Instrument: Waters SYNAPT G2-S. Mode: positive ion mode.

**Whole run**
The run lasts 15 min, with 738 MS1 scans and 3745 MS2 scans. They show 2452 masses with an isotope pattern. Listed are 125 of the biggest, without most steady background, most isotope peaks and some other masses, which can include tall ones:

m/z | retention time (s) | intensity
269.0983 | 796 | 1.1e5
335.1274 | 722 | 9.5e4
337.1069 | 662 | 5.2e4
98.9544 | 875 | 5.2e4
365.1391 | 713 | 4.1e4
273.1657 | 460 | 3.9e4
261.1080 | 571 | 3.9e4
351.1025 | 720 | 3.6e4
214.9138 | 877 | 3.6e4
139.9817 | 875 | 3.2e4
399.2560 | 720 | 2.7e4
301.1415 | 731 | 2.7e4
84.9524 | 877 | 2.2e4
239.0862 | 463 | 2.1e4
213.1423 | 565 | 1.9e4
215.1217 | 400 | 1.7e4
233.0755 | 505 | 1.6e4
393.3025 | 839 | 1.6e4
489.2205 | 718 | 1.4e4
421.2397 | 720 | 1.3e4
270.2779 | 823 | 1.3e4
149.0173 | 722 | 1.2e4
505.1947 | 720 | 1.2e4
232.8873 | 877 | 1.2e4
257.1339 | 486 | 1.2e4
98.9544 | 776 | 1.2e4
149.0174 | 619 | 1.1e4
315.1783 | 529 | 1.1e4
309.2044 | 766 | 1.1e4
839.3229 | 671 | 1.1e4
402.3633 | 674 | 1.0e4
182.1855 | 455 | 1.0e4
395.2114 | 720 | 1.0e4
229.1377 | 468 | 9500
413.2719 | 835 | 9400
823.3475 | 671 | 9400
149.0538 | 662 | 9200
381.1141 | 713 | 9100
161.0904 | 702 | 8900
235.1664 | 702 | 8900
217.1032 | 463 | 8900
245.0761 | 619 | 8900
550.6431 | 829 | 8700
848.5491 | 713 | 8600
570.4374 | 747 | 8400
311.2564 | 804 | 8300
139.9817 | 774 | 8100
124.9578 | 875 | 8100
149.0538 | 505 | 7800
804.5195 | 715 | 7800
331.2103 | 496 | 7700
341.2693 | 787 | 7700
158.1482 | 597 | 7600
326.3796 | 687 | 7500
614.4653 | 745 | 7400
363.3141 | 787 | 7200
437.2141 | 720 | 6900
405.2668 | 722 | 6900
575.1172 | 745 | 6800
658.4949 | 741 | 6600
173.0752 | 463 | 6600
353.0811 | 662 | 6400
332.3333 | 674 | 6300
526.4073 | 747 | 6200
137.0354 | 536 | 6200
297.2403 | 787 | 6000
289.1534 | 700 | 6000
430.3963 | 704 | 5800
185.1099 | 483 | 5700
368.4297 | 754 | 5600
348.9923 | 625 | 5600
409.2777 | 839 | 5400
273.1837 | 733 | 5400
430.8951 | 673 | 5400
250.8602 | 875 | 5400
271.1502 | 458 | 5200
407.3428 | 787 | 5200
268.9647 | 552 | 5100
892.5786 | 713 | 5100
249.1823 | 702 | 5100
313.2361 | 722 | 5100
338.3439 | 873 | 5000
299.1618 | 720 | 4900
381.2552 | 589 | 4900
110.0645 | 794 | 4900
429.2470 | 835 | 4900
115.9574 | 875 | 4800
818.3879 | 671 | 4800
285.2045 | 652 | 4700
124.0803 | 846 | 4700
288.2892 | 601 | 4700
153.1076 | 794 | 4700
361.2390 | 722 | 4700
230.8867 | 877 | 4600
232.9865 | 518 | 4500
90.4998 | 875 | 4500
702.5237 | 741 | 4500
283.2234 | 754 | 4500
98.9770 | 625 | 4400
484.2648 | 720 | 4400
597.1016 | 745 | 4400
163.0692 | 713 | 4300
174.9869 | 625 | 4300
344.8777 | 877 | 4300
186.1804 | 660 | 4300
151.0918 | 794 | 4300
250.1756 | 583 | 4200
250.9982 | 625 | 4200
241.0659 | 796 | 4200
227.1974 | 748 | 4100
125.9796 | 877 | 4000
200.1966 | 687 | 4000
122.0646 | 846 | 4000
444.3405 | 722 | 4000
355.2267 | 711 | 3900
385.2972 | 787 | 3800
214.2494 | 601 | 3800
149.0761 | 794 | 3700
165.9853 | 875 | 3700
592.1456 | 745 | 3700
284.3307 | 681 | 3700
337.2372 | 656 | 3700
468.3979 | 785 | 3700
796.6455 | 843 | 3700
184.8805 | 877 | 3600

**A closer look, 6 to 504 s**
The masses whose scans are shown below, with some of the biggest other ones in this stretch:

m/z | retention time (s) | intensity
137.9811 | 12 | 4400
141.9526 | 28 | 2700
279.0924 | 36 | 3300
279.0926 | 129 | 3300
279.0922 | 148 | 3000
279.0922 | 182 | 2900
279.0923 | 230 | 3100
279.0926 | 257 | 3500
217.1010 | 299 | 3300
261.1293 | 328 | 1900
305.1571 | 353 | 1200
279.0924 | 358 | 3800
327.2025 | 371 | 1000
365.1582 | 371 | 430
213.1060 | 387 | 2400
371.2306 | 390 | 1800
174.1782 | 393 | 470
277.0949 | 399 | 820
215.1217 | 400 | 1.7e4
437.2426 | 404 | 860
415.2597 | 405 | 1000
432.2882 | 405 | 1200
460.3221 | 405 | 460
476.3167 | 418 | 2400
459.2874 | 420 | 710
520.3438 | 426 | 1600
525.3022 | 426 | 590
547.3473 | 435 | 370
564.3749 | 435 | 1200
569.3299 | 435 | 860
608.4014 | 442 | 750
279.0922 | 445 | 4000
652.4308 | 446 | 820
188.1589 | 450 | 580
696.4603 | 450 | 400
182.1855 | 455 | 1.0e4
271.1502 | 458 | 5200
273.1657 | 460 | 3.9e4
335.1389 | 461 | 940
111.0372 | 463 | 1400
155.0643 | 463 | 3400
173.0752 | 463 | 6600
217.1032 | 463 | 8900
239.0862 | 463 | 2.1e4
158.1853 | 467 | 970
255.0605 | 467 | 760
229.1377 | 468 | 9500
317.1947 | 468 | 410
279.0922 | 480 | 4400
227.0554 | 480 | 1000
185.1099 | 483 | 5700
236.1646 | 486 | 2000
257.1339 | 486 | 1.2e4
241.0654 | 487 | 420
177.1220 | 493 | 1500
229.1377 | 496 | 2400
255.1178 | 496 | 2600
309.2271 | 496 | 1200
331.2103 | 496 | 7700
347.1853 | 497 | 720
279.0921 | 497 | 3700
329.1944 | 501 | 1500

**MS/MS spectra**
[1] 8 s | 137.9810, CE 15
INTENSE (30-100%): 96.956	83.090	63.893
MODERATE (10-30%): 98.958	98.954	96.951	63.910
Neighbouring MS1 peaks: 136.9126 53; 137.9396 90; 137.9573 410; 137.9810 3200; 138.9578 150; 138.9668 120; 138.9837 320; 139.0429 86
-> Likely inorganic or metal-containing ion. A better scan would help confirm this.

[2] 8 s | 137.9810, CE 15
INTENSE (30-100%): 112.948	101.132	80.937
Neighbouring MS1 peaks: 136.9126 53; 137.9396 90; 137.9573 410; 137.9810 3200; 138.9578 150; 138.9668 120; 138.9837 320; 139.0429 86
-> Likely inorganic or metal-containing ion. A better scan would help confirm this.

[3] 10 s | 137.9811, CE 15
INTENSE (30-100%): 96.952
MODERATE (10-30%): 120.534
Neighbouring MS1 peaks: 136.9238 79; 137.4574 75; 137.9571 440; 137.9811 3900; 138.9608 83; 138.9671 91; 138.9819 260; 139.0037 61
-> Likely inorganic or metal-containing ion. A better scan would help confirm this.

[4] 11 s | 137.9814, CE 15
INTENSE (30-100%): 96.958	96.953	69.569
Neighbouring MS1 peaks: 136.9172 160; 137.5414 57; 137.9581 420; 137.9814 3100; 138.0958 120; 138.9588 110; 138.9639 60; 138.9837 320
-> Likely inorganic or metal-containing ion. A better scan would help confirm this.

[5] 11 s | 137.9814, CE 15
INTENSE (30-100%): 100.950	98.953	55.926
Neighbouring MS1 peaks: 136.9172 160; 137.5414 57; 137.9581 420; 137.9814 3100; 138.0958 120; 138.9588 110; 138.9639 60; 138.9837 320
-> Likely inorganic or metal-containing ion. A better scan would help confirm this.

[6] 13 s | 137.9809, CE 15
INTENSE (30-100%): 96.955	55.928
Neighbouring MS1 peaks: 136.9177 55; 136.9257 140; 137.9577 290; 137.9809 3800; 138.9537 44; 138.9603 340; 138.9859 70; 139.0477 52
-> Likely inorganic or metal-containing ion. A better scan would help confirm this.

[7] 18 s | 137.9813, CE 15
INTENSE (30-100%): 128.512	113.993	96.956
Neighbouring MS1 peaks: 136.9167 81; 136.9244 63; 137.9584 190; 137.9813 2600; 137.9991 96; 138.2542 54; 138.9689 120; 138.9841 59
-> Likely inorganic or metal-containing ion. A better scan would help confirm this.

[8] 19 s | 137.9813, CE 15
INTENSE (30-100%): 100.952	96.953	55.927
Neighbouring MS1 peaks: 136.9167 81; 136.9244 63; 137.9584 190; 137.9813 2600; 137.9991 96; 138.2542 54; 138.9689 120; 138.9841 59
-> Likely inorganic or metal-containing ion.

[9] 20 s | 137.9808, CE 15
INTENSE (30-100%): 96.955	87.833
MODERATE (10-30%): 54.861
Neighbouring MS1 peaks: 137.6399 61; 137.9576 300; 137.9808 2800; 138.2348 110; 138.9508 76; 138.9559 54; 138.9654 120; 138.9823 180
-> Likely inorganic or metal-containing ion. A better scan would help confirm this.

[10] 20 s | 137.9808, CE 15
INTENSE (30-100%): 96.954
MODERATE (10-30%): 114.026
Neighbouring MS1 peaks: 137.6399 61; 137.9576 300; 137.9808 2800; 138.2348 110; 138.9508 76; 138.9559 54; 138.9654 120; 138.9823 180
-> Likely inorganic or metal-containing ion. A better scan would help confirm this.

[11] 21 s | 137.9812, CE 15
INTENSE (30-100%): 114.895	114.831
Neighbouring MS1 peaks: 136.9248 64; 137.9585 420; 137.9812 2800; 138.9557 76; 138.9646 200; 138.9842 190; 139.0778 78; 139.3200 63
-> Likely inorganic or metal-containing ion. A better scan would help confirm this.

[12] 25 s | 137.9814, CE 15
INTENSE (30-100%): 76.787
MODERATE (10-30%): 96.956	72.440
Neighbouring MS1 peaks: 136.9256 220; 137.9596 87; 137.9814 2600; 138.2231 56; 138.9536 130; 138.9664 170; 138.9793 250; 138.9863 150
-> Likely inorganic or metal-containing ion. A better scan would help confirm this.

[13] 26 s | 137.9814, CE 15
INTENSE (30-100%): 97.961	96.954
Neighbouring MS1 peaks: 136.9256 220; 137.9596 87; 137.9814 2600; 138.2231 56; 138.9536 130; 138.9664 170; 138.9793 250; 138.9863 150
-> Likely inorganic or metal-containing ion. A better scan would help confirm this.

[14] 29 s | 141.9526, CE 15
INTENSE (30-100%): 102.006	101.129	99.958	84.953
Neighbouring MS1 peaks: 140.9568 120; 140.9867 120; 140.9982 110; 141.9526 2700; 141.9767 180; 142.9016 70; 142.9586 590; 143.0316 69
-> Likely inorganic or metal-containing ion. A better scan would help confirm this.

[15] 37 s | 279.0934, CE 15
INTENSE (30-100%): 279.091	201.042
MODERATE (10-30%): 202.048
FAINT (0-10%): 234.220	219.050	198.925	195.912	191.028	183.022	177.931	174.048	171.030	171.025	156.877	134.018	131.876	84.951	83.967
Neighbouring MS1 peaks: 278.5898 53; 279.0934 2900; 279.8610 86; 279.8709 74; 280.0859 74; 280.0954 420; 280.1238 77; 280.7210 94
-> Likely Triphenylphosphine oxide, O=P(c1ccccc1)(c1ccccc1)c1ccccc1 (C18H15OP, [M+H]+). Some main peaks are unassigned, so the spectrum may be mixed.

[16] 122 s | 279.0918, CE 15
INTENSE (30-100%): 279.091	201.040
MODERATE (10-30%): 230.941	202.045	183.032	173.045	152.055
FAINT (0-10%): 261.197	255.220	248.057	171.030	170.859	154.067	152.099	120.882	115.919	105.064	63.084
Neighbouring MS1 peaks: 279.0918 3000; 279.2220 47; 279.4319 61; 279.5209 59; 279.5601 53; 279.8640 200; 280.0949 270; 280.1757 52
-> Tentative composition C18H16OP+. Some main peaks are unassigned, so the spectrum may be mixed.

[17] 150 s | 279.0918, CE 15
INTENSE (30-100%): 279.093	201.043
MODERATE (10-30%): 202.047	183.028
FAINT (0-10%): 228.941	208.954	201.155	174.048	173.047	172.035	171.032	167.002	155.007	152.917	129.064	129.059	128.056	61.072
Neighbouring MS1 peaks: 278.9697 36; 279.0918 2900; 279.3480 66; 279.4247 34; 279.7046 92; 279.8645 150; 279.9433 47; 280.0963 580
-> [M+H]+ of C18H15OP; best candidate, uncertain: Triphenylphosphine oxide, O=P(c1ccccc1)(c1ccccc1)c1ccccc1. Class: Benzene and substituted derivatives. A better scan would help confirm this.
Possible structures for C18H15OP [M+H]+ (probability):
- Triphenylphosphine oxide, O=P(c1ccccc1)(c1ccccc1)c1ccccc1, p=70%
- other, p=30%
Peak formulas, by exact mass:
- 201.043 C12H10OP+ (loss of C6H6)
- 279.093 C18H16OP+ precursor

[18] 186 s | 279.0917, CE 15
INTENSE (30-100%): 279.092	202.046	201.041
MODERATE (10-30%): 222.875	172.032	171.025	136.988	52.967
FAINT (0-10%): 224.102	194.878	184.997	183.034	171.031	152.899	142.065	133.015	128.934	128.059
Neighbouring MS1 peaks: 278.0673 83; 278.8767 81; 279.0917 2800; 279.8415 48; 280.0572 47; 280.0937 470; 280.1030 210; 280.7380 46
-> Tentative composition C18H16OP+. Some main peaks are unassigned, so the spectrum may be mixed.

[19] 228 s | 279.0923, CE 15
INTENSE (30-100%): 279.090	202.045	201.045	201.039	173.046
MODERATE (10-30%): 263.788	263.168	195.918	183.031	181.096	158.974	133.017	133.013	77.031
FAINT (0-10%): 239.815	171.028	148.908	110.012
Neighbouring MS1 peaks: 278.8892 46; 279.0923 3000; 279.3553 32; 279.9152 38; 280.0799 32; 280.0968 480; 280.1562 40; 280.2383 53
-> Ion formula C18H16OP+; adduct and structure open. Some main peaks are unassigned, so the spectrum may be mixed.

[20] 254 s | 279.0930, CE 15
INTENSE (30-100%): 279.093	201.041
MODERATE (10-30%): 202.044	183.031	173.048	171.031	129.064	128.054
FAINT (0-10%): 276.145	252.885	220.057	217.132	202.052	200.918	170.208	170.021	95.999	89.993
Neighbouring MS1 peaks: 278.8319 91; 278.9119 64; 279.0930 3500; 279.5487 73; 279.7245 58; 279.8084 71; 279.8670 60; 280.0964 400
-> [M+H]+ of C18H15OP; best candidate, uncertain: Triphenylphosphine oxide, O=P(c1ccccc1)(c1ccccc1)c1ccccc1. Some main peaks are unassigned, so the spectrum may be mixed.

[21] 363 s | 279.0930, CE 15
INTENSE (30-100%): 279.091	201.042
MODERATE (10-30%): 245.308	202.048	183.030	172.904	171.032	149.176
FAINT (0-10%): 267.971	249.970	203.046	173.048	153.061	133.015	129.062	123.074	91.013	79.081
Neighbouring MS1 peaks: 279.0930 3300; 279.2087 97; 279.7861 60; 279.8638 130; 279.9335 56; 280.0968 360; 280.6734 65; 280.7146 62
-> Ion formula C18H16OP+; adduct and structure open. Some main peaks are unassigned, so the spectrum may be mixed.

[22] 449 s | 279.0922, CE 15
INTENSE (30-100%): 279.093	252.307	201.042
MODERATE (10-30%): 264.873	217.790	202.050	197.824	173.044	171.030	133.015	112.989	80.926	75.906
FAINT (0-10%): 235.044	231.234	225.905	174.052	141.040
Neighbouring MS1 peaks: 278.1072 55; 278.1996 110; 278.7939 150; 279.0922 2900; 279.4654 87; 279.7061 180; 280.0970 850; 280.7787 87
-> Tentative composition C18H16OP+. Some main peaks are unassigned, so the spectrum may be mixed.

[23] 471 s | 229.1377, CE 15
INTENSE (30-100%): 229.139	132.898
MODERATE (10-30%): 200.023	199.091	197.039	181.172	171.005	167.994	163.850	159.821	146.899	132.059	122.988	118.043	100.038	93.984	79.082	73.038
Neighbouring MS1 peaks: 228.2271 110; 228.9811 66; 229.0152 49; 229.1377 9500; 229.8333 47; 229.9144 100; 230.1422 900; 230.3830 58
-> Unknown.

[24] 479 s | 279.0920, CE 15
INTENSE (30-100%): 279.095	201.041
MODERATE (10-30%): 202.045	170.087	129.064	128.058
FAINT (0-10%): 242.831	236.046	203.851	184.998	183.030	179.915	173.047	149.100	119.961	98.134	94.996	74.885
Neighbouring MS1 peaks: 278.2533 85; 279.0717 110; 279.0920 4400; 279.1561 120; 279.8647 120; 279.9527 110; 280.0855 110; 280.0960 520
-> Tentative composition C18H16OP+. Some main peaks are unassigned, so the spectrum may be mixed.

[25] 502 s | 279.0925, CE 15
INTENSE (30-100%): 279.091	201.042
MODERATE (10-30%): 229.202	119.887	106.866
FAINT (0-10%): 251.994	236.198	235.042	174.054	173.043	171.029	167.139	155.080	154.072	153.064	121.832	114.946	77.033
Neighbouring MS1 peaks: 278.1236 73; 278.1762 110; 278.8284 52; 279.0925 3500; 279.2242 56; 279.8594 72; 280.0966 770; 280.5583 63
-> Ion formula C18H16OP+; adduct and structure open. Some main peaks are unassigned, so the spectrum may be mixed.

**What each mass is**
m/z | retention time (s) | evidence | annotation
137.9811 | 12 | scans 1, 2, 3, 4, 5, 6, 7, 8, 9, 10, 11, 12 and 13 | probably an inorganic or metal-containing ion
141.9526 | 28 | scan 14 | probably an inorganic or metal-containing ion
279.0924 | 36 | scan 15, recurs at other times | likely Triphenylphosphine oxide, C18H15OP [M+H]+ (the spectrum may be mixed), usually a lab contaminant (perhaps background, or a peak's tail)
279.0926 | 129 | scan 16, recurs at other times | tentatively C18H16OP+ (the spectrum may be mixed) (perhaps background, or a peak's tail)
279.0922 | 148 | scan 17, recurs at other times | tentatively Triphenylphosphine oxide, C18H15OP [M+H]+, usually a lab contaminant (perhaps background, or a peak's tail)
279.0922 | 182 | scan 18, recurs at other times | tentatively C18H16OP+ (the spectrum may be mixed) (perhaps background, or a peak's tail)
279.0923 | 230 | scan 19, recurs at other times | probably C18H16OP+ (the spectrum may be mixed) (perhaps background, or a peak's tail)
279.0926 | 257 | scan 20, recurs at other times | tentatively Triphenylphosphine oxide, C18H15OP [M+H]+ (the spectrum may be mixed), usually a lab contaminant (perhaps background, or a peak's tail)
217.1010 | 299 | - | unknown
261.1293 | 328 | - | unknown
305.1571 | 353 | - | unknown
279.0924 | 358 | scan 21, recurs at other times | probably C18H16OP+ (the spectrum may be mixed) (perhaps background, or a peak's tail)
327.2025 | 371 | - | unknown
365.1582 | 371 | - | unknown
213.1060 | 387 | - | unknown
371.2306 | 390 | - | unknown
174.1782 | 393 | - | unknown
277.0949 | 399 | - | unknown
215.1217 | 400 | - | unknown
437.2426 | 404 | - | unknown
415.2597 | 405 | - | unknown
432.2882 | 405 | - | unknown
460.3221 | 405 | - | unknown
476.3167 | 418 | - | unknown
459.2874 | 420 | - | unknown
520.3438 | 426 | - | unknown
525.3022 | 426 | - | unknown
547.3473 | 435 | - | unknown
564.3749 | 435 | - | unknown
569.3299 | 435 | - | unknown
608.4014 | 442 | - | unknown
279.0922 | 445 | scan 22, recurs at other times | tentatively C18H16OP+ (the spectrum may be mixed) (perhaps background, or a peak's tail)
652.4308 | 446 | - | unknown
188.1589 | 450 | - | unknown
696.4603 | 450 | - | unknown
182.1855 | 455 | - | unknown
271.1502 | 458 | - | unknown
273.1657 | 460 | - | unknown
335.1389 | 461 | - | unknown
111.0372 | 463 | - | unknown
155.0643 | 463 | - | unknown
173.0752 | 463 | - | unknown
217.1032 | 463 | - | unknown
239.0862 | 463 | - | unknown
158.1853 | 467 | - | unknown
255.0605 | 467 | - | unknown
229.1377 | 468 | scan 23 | unknown
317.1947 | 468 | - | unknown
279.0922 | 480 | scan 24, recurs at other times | tentatively C18H16OP+ (the spectrum may be mixed) (perhaps background, or a peak's tail)
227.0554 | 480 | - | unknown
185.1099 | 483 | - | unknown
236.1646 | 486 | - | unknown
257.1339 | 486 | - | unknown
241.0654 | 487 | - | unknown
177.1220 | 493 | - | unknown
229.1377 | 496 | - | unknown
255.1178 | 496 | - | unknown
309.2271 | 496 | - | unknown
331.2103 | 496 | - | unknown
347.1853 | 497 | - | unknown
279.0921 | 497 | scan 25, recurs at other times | probably C18H16OP+ (the spectrum may be mixed) (perhaps background, or a peak's tail)
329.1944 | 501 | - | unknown